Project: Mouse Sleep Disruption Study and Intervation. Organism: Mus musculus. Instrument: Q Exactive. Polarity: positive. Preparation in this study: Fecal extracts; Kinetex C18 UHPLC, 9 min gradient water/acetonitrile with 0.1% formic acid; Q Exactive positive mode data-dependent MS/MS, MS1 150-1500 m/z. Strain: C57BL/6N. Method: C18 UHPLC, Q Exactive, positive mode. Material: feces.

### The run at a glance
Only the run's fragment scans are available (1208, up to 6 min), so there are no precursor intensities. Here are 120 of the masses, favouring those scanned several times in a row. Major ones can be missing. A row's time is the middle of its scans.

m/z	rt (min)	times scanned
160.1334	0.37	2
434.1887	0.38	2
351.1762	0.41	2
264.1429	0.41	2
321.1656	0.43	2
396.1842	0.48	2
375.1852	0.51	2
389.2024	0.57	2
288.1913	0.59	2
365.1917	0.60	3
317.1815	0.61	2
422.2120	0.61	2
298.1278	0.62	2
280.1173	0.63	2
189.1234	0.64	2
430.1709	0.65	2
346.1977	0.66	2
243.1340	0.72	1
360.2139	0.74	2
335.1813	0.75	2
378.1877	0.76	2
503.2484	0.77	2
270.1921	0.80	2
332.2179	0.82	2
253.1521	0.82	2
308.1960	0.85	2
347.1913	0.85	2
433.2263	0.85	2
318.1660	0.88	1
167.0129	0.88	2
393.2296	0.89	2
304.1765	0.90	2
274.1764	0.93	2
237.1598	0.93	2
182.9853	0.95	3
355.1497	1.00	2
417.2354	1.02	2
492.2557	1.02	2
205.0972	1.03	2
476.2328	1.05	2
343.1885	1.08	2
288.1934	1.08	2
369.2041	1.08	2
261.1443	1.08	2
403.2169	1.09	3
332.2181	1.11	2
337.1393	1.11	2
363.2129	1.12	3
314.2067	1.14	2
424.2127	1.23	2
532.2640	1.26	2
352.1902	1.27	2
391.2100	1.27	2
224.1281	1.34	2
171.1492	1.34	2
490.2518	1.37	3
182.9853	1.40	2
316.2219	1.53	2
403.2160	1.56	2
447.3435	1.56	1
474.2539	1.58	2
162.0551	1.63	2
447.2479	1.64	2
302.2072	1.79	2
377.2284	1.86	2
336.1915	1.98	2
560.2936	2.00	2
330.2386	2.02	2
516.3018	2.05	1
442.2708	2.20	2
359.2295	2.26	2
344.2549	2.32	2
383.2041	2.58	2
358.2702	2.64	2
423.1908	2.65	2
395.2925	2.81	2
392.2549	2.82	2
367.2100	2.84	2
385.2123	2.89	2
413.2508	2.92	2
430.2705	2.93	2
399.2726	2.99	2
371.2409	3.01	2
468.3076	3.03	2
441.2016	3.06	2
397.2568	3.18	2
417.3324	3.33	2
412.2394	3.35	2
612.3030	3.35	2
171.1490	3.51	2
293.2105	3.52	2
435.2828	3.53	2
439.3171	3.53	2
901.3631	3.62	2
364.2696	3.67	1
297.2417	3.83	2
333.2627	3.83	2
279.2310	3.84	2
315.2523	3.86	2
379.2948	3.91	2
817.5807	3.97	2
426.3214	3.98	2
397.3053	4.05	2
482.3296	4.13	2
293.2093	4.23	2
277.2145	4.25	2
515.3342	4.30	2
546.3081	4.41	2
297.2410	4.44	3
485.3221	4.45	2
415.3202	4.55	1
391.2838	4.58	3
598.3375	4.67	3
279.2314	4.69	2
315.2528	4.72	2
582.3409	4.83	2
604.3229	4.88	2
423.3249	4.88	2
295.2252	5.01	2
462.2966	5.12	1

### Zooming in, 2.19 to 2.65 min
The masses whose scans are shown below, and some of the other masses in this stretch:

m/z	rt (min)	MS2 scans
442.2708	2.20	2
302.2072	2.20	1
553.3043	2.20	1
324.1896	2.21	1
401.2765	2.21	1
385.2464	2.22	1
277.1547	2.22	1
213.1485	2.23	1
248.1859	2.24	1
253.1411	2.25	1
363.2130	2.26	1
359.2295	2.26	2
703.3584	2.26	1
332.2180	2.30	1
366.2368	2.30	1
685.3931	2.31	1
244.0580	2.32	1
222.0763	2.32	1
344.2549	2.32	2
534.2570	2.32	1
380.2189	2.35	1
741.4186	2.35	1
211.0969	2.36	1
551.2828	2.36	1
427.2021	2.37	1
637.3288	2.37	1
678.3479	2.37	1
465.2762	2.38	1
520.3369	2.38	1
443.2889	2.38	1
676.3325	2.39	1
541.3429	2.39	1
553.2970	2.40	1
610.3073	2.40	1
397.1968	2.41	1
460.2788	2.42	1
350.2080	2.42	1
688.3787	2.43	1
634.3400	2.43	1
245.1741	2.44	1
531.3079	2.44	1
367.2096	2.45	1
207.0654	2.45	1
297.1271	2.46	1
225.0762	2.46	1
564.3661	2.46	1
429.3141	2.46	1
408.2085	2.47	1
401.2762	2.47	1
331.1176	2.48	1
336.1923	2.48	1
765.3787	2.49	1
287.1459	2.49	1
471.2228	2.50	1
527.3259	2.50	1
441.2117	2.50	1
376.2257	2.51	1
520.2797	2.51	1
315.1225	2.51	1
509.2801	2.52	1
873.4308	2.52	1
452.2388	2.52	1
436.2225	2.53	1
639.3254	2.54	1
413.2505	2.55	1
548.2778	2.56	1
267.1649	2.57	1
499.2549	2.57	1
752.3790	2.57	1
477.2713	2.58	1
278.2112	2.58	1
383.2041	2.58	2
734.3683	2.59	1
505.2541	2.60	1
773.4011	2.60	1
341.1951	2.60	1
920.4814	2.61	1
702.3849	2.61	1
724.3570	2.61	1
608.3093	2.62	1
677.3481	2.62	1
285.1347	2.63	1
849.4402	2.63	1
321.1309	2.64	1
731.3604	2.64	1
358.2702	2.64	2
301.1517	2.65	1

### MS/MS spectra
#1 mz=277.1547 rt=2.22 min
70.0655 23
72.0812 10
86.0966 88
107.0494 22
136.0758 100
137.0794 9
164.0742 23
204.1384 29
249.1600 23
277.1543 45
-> C15H20N2O3, [M+H]+: Cyclo(Tyr-Leu) or an isomer (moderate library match). c1cc(CC2NC(=O)C(CC(C)C)NC2=O)ccc1O.
Annotated peaks: 86.0966 = C5H12N+ (C10H9NO3 lost) | 107.0494 = C7H7O+ (C8H14N2O2 lost) | 136.0758 = C8H10NO+ (C7H11NO2 lost) | 204.1384 = C13H18NO+ (C2H3NO2 lost) | 249.1600 = C14H21N2O2+ (CO lost) | 277.1543 = C15H21N2O3+ precursor

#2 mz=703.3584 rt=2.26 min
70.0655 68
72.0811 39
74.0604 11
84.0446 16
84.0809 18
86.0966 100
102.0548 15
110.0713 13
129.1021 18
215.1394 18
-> Fragments with one fitting formula: 102.0548 C4H8NO2+, 86.0966 C5H12N+, 84.0809 C5H10N+, 84.0446 C4H6NO+, 74.0604 C3H8NO+, 72.0811 C4H10N+, 70.0655 C4H8N+. No formula scored well. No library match.

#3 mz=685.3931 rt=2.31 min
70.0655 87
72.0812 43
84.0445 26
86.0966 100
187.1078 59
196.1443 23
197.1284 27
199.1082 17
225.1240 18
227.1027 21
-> Fragments with one fitting formula: 86.0966 C5H12N+, 84.0445 C4H6NO+, 72.0812 C4H10N+, 70.0655 C4H8N+. No formula scored well. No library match.

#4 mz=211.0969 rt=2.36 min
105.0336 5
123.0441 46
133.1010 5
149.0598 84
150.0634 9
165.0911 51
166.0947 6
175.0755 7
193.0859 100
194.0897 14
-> Ion C11H15O4+, likely [M+H]+ of C11H14O4; structure open.
Annotated peaks: 105.0336 = C7H5O+ (C4H10O3 lost) | 123.0441 = C7H7O2+ (C4H8O2 lost) | 133.1010 = C10H13+ (CH2O4 lost) | 149.0598 = C9H9O2+ (C2H6O2 lost) | 165.0911 = C10H13O2+ (CH2O2 lost) | 175.0755 = C11H11O2+ (2 H2O lost) | 193.0859 = C11H13O3+ (H2O lost)
Ranked candidates for C11H14O4 [M+H]+: O=C(O)CCCCc1cc(O)cc(O)c1 (0.42) | 5-34DiHydroxyPhenylValeric acid, O=C(O)CCCCc1ccc(O)c(O)c1 (0.08) | something else (0.50)

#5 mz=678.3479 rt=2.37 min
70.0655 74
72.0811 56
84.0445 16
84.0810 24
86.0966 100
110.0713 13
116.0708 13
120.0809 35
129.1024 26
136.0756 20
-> Fragments with one fitting formula: 116.0708 C5H10NO2+, 86.0966 C5H12N+, 84.0810 C5H10N+, 84.0445 C4H6NO+, 72.0811 C4H10N+, 70.0655 C4H8N+. No formula scored well. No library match.

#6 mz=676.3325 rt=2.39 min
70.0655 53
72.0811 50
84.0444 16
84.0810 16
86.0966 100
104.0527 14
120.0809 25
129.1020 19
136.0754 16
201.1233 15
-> Ion formula C28H50N7O10S+; adduct and structure open.
Annotated peaks: 70.0655 = C4H8N+ | 72.0811 = C4H10N+ | 84.0444 = C4H6NO+ | 84.0810 = C5H10N+ | 86.0966 = C5H12N+ | 104.0527 = C4H10NS+ | 136.0754 = C8H10NO+ | 201.1233 = C9H17N2O3+

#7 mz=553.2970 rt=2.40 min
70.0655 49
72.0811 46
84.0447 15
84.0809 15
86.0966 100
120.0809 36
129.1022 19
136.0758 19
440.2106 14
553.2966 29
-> Fragments with one fitting formula: 86.0966 C5H12N+, 84.0809 C5H10N+, 84.0447 C4H6NO+, 72.0811 C4H10N+, 70.0655 C4H8N+. No formula scored well. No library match. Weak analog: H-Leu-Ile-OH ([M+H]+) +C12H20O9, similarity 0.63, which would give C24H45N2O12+.

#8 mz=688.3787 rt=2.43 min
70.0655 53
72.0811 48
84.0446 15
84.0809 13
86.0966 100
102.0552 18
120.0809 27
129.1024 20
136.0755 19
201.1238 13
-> Fragments with one fitting formula: 102.0552 C4H8NO2+, 86.0966 C5H12N+, 84.0809 C5H10N+, 84.0446 C4H6NO+, 72.0811 C4H10N+, 70.0655 C4H8N+. No formula scored well. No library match.

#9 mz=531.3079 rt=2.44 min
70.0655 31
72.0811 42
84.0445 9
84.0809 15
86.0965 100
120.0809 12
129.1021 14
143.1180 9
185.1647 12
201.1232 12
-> Fragments with one fitting formula: 86.0965 C5H12N+, 84.0809 C5H10N+, 84.0445 C4H6NO+, 72.0811 C4H10N+, 70.0655 C4H8N+. Ranked ion formulas (unconfirmed): C26H47N2O7S+, score 0.19. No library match.

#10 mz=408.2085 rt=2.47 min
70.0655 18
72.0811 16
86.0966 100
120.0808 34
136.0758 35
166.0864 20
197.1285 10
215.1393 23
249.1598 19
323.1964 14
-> Fragments with one fitting formula: 86.0966 C5H12N+, 72.0811 C4H10N+, 70.0655 C4H8N+. No formula scored well. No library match.

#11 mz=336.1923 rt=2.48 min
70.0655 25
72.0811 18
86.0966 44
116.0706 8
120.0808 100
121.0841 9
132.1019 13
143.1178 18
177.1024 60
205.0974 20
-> Tentatively Gly-Leu-Phe, CC(C)CC(NC(=O)CN)C(=O)NC(Cc1ccccc1)C(=O)O or a related isomer (C17H25N3O4, [M+H]+).
Annotated peaks: 70.0655 = C4H8N+ | 72.0811 = C4H10N+ | 86.0966 = C5H12N+ | 116.0706 = C5H10NO2+ | 132.1019 = C6H14NO2+ | 143.1178 = C7H15N2O+ (C10H11NO3 lost) | 177.1024 = C10H13N2O+ (C7H13NO3 lost) | 205.0974 = C11H13N2O2+ (C6H13NO2 lost)
Ranked candidates for C17H25N3O4 [M+H]+: Gly-Leu-Phe, CC(C)CC(NC(=O)CN)C(=O)NC(Cc1ccccc1)C(=O)O (0.29) | Gly-Phe-Leu, CC(C)CC(NC(=O)C(Cc1ccccc1)NC(=O)CN)C(=O)O (0.05) | Gly-Phe-Ile, CCC(C)C(NC(=O)C(Cc1ccccc1)NC(=O)CN)C(=O)O (0.05) | Gly-Ile-Phe, CCC(C)C(NC(=O)CN)C(=O)NC(Cc1ccccc1)C(=O)O (0.05) | something else (0.56)

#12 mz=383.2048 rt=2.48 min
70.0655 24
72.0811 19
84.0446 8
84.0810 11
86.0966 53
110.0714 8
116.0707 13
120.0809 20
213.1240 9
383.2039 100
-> Fragments with one fitting formula: 116.0707 C5H10NO2+, 86.0966 C5H12N+, 84.0810 C5H10N+, 84.0446 C4H6NO+, 72.0811 C4H10N+, 70.0655 C4H8N+. No formula scored well. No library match.

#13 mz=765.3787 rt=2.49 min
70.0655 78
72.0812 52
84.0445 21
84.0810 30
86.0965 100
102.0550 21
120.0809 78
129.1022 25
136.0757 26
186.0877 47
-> Fragments with one fitting formula: 102.0550 C4H8NO2+, 86.0965 C5H12N+, 84.0810 C5H10N+, 84.0445 C4H6NO+, 72.0812 C4H10N+, 70.0655 C4H8N+. No formula scored well. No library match.

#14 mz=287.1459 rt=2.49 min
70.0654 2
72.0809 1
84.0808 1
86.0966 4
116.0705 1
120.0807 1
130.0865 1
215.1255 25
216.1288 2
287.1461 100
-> Fragments with one fitting formula: 86.0966 C5H12N+, 70.0654 C4H8N+. No formula scored well. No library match.

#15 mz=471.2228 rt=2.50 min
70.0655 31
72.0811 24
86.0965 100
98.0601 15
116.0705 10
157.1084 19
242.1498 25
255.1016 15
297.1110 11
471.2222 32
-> Fragments with one fitting formula: 116.0705 C5H10NO2+, 86.0965 C5H12N+, 72.0811 C4H10N+, 70.0655 C4H8N+. No formula scored well. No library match.

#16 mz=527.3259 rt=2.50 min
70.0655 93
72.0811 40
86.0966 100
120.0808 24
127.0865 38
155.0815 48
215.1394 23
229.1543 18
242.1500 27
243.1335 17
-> Fragments with one fitting formula: 86.0966 C5H12N+, 72.0811 C4H10N+, 70.0655 C4H8N+. No formula scored well. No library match.

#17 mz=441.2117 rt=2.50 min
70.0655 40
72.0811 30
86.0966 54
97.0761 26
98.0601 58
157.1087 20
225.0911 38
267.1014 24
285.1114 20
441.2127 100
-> Ion C23H29N4O5+, likely [M+H]+ of C23H28N4O5; structure open.
Annotated peaks: 70.0655 = C4H8N+ | 72.0811 = C4H10N+ | 86.0966 = C5H12N+ | 97.0761 = C5H9N2+ | 98.0601 = C5H8NO+ | 157.1087 = C6H13N4O+ | 225.0911 = C15H13O2+ | 267.1014 = C17H15O3+ (C6H14N4O2 lost) | 285.1114 = C17H17O4+ (C6H12N4O lost) | 441.2127 = C23H29N4O5+ precursor
Ranked candidates for C23H28N4O5 [M+H]+: N=C(N)NCCCCNC(=O)C1c2cc(CCC(=O)O)ccc2OC1c1ccc(O)cc1 (in silico) (0.13) | N=C(N)NCCCCNC(=O)C1C(c2ccc(O)cc2)C(C(=O)O)C1c1ccc(O)cc1 (in silico) (0.03) | something else (0.84)

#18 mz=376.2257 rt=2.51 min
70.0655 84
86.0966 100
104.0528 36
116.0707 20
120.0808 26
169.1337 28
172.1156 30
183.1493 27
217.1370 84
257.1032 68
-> Ion C20H30N3O4+, likely [M+H]+ of C20H29N3O4; structure open.
Annotated peaks: 70.0655 = C4H8N+ | 86.0966 = C5H12N+ | 116.0707 = C5H10NO2+ | 169.1337 = C9H17N2O+ | 183.1493 = C10H19N2O+ (C10H11NO3 lost)

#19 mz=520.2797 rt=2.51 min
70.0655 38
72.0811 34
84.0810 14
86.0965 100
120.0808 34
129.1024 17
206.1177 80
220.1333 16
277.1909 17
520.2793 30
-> Ion C22H42N5O7S+, likely [M+H]+ of C22H41N5O7S; structure open. This scan alone may not settle the call.
Annotated peaks: 70.0655 = C4H8N+ | 72.0811 = C4H10N+ | 84.0810 = C5H10N+ | 86.0965 = C5H12N+ | 206.1177 = C12H16NO2+ | 220.1333 = C13H18NO2+ | 277.1909 = C16H25N2O2+ | 520.2793 = C22H42N5O7S+ precursor

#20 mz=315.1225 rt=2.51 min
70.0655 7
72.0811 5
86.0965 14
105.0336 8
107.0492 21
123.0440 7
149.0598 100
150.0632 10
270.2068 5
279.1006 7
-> Fragments with one fitting formula: 86.0965 C5H12N+, 72.0811 C4H10N+, 70.0655 C4H8N+. No formula scored well. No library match.

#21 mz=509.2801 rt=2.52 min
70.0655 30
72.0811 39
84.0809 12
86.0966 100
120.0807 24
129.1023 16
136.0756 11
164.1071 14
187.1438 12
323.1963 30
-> Fragments with one fitting formula: 86.0966 C5H12N+, 84.0809 C5H10N+, 72.0811 C4H10N+, 70.0655 C4H8N+. No formula scored well. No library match.

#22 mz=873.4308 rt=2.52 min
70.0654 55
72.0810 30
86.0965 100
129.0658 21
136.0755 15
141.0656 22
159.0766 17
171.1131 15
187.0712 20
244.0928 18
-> Best ion formula, uncertain: C36H61N10O15+.
Annotated peaks: 70.0654 = C4H8N+ | 72.0810 = C4H10N+ | 86.0965 = C5H12N+ | 129.0658 = C5H9N2O2+ | 136.0755 = C8H10NO+ | 141.0656 = C6H9N2O2+ | 159.0766 = C6H11N2O3+ | 171.1131 = C8H15N2O2+

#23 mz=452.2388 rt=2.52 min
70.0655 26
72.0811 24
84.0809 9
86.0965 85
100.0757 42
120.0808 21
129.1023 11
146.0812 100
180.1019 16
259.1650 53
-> Ion C22H34N3O7+, likely [M+H]+ of C22H33N3O7; structure open. Class: Carboxylic acids and derivatives.
Annotated peaks: 70.0655 = C4H8N+ | 72.0811 = C4H10N+ | 84.0809 = C5H10N+ | 86.0965 = C5H12N+ | 100.0757 = C5H10NO+ | 146.0812 = C6H12NO3+ | 180.1019 = C10H14NO2+ | 259.1650 = C12H23N2O4+ (C10H11NO3 lost)

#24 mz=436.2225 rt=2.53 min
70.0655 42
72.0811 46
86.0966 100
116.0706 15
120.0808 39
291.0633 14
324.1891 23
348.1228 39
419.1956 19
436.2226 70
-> Ion C25H30N3O4+, likely [M+H]+ of C25H29N3O4; structure open.
Annotated peaks: 70.0655 = C4H8N+ | 72.0811 = C4H10N+ | 86.0966 = C5H12N+ | 116.0706 = C5H10NO2+ | 348.1228 = C21H18NO4+ (C4H12N2 lost) | 419.1956 = C25H27N2O4+ (NH3 lost) | 436.2226 = C25H30N3O4+ precursor
Ranked candidates for C25H29N3O4 [M+H]+: Cadabicine, O=C1C=Cc2ccc(O)c(c2)Oc2ccc(cc2)C=CC(=O)NCCCNCCCCN1 (0.22) | O=C1C=Cc2ccc(cc2)Oc2cc(ccc2O)C=CC(=O)NCCCNCCCCN1 (in silico) (0.06) | something else (0.72)

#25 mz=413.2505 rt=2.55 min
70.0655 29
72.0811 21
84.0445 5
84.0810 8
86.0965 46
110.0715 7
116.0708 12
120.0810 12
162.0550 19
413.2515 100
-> Fragments with one fitting formula: 116.0708 C5H10NO2+, 86.0965 C5H12N+, 84.0810 C5H10N+, 84.0445 C4H6NO+, 72.0811 C4H10N+, 70.0655 C4H8N+. No formula scored well. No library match.

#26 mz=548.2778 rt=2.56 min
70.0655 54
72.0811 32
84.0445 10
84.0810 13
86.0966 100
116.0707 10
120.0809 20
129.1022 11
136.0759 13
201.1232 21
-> Fragments with one fitting formula: 116.0707 C5H10NO2+, 86.0966 C5H12N+, 84.0810 C5H10N+, 84.0445 C4H6NO+, 72.0811 C4H10N+, 70.0655 C4H8N+. No formula scored well. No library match.

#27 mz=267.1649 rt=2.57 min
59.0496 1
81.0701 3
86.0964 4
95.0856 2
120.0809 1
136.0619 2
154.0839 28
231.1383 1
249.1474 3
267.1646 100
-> Fragments with one fitting formula: 86.0964 C5H12N+. No formula scored well. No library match.

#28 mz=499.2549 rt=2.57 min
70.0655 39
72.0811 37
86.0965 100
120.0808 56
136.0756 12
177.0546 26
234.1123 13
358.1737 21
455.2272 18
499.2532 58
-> Ion C24H36N4NaO6+, likely [M+Na]+ of C24H36N4O6; structure open. This scan alone may not settle the call.
Annotated peaks: 70.0655 = C4H8N+ | 72.0811 = C4H10N+ | 86.0965 = C5H12N+ | 136.0756 = C8H10NO+ | 177.0546 = C10H9O3+ | 234.1123 = C13H16NO3+ | 499.2532 = C24H36N4NaO6+ precursor
Ranked candidates for C24H36N4O6 [M+Na]+: CCC(C)C(N)C(=O)NC(C(=O)NC(Cc1ccccc1)C(=O)N1CCCC1C(=O)O)C(C)O (in silico) (0.08) | CCC(C)C(NC(=O)C(N)C(C)O)C(=O)NC(Cc1ccccc1)C(=O)N1CCCC1C(=O)O (in silico) (0.03) | something else (0.89)

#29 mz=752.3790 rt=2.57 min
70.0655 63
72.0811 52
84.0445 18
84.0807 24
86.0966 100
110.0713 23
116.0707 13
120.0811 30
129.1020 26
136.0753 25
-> Fragments with one fitting formula: 116.0707 C5H10NO2+, 86.0966 C5H12N+, 84.0807 C5H10N+, 84.0445 C4H6NO+, 72.0811 C4H10N+, 70.0655 C4H8N+. No formula scored well. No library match.

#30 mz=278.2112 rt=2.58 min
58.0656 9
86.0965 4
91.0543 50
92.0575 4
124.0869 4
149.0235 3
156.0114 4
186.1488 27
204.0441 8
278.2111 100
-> Ion C17H28NO2+, likely [M]+ of C17H28NO2; structure open. Class: Benzene and substituted derivatives.
Annotated peaks: 58.0656 = C3H8N+ | 86.0965 = C5H12N+ (C12H16O2 lost) | 91.0543 = C7H7+ (C10H21NO2 lost) | 186.1488 = C10H20NO2+ (C7H8 lost) | 278.2111 = C17H28NO2+ precursor
Ranked candidates for C17H28NO2 [M]+: C[N+](C)(CCCCCCCC(=O)O)Cc1ccccc1 (in silico) (0.24) | something else (0.76)

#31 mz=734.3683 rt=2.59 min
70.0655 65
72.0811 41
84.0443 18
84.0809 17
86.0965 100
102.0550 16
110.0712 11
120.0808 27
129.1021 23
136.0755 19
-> Fragments with one fitting formula: 102.0550 C4H8NO2+, 86.0965 C5H12N+, 84.0809 C5H10N+, 84.0443 C4H6NO+, 72.0811 C4H10N+, 70.0655 C4H8N+. No formula scored well. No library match.

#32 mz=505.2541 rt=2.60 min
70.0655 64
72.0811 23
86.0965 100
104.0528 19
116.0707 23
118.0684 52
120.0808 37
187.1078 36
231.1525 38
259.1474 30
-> Ion C22H41N4O5S2+, likely [M+H]+ of C22H40N4O5S2; structure open. This scan alone may not settle the call.
Annotated peaks: 70.0655 = C4H8N+ | 72.0811 = C4H10N+ | 86.0965 = C5H12N+ | 104.0528 = C4H10NS+ | 116.0707 = C5H10NO2+ | 118.0684 = C5H12NS+ | 187.1078 = C8H15N2O3+ | 231.1525 = C11H23N2OS+

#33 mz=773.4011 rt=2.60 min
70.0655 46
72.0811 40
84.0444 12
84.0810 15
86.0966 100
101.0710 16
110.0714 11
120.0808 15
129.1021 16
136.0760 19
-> Fragments with one fitting formula: 101.0710 C4H9N2O+, 86.0966 C5H12N+, 84.0810 C5H10N+, 84.0444 C4H6NO+, 72.0811 C4H10N+, 70.0655 C4H8N+. No formula scored well. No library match.

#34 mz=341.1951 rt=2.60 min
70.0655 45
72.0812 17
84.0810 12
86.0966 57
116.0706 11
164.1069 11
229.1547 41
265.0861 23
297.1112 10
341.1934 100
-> Fragments with one fitting formula: 116.0706 C5H10NO2+, 86.0966 C5H12N+, 84.0810 C5H10N+, 72.0812 C4H10N+, 70.0655 C4H8N+. No formula scored well. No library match.

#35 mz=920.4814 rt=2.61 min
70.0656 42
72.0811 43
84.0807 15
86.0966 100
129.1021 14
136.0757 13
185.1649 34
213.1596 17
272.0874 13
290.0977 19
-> Fragments with one fitting formula: 86.0966 C5H12N+, 84.0807 C5H10N+, 72.0811 C4H10N+, 70.0656 C4H8N+. No formula scored well. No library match.

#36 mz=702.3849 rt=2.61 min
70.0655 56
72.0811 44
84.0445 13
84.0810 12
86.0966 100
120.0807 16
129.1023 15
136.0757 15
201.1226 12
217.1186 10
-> Fragments with one fitting formula: 86.0966 C5H12N+, 84.0810 C5H10N+, 84.0445 C4H6NO+, 72.0811 C4H10N+, 70.0655 C4H8N+. No formula scored well. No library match.

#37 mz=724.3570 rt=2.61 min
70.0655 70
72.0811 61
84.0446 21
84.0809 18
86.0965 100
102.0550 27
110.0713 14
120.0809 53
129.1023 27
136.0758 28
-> Fragments with one fitting formula: 102.0550 C4H8NO2+, 86.0965 C5H12N+, 84.0809 C5H10N+, 84.0446 C4H6NO+, 72.0811 C4H10N+, 70.0655 C4H8N+. No formula scored well. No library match.

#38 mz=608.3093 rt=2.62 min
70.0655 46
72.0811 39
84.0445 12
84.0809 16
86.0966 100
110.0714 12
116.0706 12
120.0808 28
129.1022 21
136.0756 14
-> Fragments with one fitting formula: 116.0706 C5H10NO2+, 86.0966 C5H12N+, 84.0809 C5H10N+, 84.0445 C4H6NO+, 72.0811 C4H10N+, 70.0655 C4H8N+. No formula scored well. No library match.

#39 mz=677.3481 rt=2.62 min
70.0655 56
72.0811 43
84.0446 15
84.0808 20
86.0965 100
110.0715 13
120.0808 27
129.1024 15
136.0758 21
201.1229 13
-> Best ion formula, uncertain: C32H49N6O10+. Another ion of the same compound would help confirm this.
Annotated peaks: 70.0655 = C4H8N+ | 72.0811 = C4H10N+ | 84.0446 = C4H6NO+ | 84.0808 = C5H10N+ | 86.0965 = C5H12N+ | 110.0715 = C5H8N3+ | 136.0758 = C8H10NO+ | 201.1229 = C9H17N2O3+

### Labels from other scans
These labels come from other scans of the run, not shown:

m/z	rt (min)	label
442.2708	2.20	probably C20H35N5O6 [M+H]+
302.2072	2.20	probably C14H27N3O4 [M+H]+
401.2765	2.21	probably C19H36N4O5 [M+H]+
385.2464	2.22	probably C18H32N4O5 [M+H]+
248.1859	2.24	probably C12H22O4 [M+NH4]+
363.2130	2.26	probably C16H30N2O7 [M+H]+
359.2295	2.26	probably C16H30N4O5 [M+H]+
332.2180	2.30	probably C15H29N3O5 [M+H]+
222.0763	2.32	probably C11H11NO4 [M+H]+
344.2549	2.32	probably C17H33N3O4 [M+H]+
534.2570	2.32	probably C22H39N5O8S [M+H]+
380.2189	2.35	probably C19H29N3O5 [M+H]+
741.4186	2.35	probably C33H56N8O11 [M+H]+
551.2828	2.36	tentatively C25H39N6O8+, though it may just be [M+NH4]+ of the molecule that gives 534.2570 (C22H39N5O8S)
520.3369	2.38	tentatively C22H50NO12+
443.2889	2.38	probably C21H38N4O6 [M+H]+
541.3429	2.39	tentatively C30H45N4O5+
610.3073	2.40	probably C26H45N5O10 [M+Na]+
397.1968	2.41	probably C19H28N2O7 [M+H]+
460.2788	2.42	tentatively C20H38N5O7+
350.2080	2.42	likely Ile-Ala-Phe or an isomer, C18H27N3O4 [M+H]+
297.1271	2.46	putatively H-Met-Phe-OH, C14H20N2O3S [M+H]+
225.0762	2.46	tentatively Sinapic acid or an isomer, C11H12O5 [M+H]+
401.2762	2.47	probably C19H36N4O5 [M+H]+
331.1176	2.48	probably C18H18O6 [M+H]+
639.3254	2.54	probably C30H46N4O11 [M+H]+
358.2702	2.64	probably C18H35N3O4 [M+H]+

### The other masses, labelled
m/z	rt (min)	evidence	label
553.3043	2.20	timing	probably [2M+H]+ of the molecule that gives 277.1547 (tentatively Cyclo(Tyr-Leu) or an isomer)
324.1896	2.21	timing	probably [M+Na]+ of the molecule that gives 302.2072 (C14H27N3O4)
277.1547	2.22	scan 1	tentatively Cyclo(Tyr-Leu) or an isomer, C15H20N2O3 [M+H]+
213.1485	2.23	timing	probably [M+H-H2O]+ of the molecule that gives 248.1859 (C12H22O4)
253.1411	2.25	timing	probably [M+Na]+ of the molecule that gives 248.1859 (C12H22O4)
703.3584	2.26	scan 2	unassigned
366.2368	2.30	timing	probably [M+Na]+ of the molecule that gives 344.2549 (C17H33N3O4)
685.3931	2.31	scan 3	unassigned
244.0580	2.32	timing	probably [M+Na]+ of the molecule that gives 222.0763 (C11H11NO4)
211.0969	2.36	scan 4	probably C11H14O4 [M+H]+
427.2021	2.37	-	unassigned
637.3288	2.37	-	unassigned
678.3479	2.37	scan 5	unassigned
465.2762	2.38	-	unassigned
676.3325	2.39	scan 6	C28H50N7O10S+
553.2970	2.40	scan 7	unassigned
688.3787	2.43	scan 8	unassigned
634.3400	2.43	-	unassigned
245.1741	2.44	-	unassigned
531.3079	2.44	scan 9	unassigned
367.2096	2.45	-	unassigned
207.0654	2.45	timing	probably [M+H-H2O]+ of the molecule that gives 225.0762 (tentatively Sinapic acid or an isomer)
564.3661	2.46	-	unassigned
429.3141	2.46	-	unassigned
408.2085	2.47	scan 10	unassigned
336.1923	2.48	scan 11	tentatively Gly-Leu-Phe or an isomer, C17H25N3O4 [M+H]+
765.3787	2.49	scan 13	unassigned
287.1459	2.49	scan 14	unassigned
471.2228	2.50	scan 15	unassigned
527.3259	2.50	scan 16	unassigned
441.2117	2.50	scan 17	probably C23H28N4O5 [M+H]+
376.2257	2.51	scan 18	probably C20H29N3O4 [M+H]+
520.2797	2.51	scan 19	probably C22H41N5O7S [M+H]+
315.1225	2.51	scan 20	unassigned
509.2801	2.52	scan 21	unassigned
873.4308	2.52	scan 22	tentatively C36H61N10O15+
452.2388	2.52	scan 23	probably C22H33N3O7 [M+H]+
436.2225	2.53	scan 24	probably C25H29N3O4 [M+H]+
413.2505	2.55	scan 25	unassigned
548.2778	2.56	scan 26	unassigned
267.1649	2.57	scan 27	unassigned
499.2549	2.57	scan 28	probably C24H36N4O6 [M+Na]+
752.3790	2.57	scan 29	unassigned
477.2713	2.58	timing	probably [M+H]+ of the molecule that gives 499.2549 (C24H36N4O6)
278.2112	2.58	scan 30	probably C17H28NO2 [M]+
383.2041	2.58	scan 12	unassigned
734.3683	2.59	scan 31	unassigned
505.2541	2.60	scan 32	probably C22H40N4O5S2 [M+H]+
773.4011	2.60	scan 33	unassigned
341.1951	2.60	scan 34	unassigned
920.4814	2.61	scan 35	unassigned
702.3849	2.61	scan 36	unassigned
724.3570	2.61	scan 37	unassigned
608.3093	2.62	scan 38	unassigned
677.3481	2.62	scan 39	tentatively C32H49N6O10+
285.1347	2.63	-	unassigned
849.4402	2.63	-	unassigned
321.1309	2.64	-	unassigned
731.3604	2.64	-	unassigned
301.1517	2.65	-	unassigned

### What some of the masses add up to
- At 2.20 min, 2 masses probably come from one molecule, C14H27N3O4: 302.2072 [M+H]+ and 324.1896 [M+Na]+.
- At 2.22 min, 2 masses probably come from one molecule, tentatively Cyclo(Tyr-Leu) or an isomer (C15H20N2O3): 277.1547 [M+H]+ and 553.3043 [2M+H]+.
- At 2.24 min, 3 masses probably come from one molecule, C12H22O4: 248.1859 [M+NH4]+, 253.1411 [M+Na]+ and 213.1485 [M+H-H2O]+.
- At 2.32 min, 2 masses probably come from one molecule, C11H11NO4: 222.0763 [M+H]+ and 244.0580 [M+Na]+.
- At 2.32 min, 2 masses probably come from one molecule, C17H33N3O4: 344.2549 [M+H]+ and 366.2368 [M+Na]+.
- At 2.46 min, 2 masses probably come from one molecule, tentatively Sinapic acid or an isomer (C11H12O5): 225.0762 [M+H]+ and 207.0654 [M+H-H2O]+.
- At 2.57 min, 2 masses probably come from one molecule, C24H36N4O6: 499.2549 [M+Na]+ and 477.2713 [M+H]+.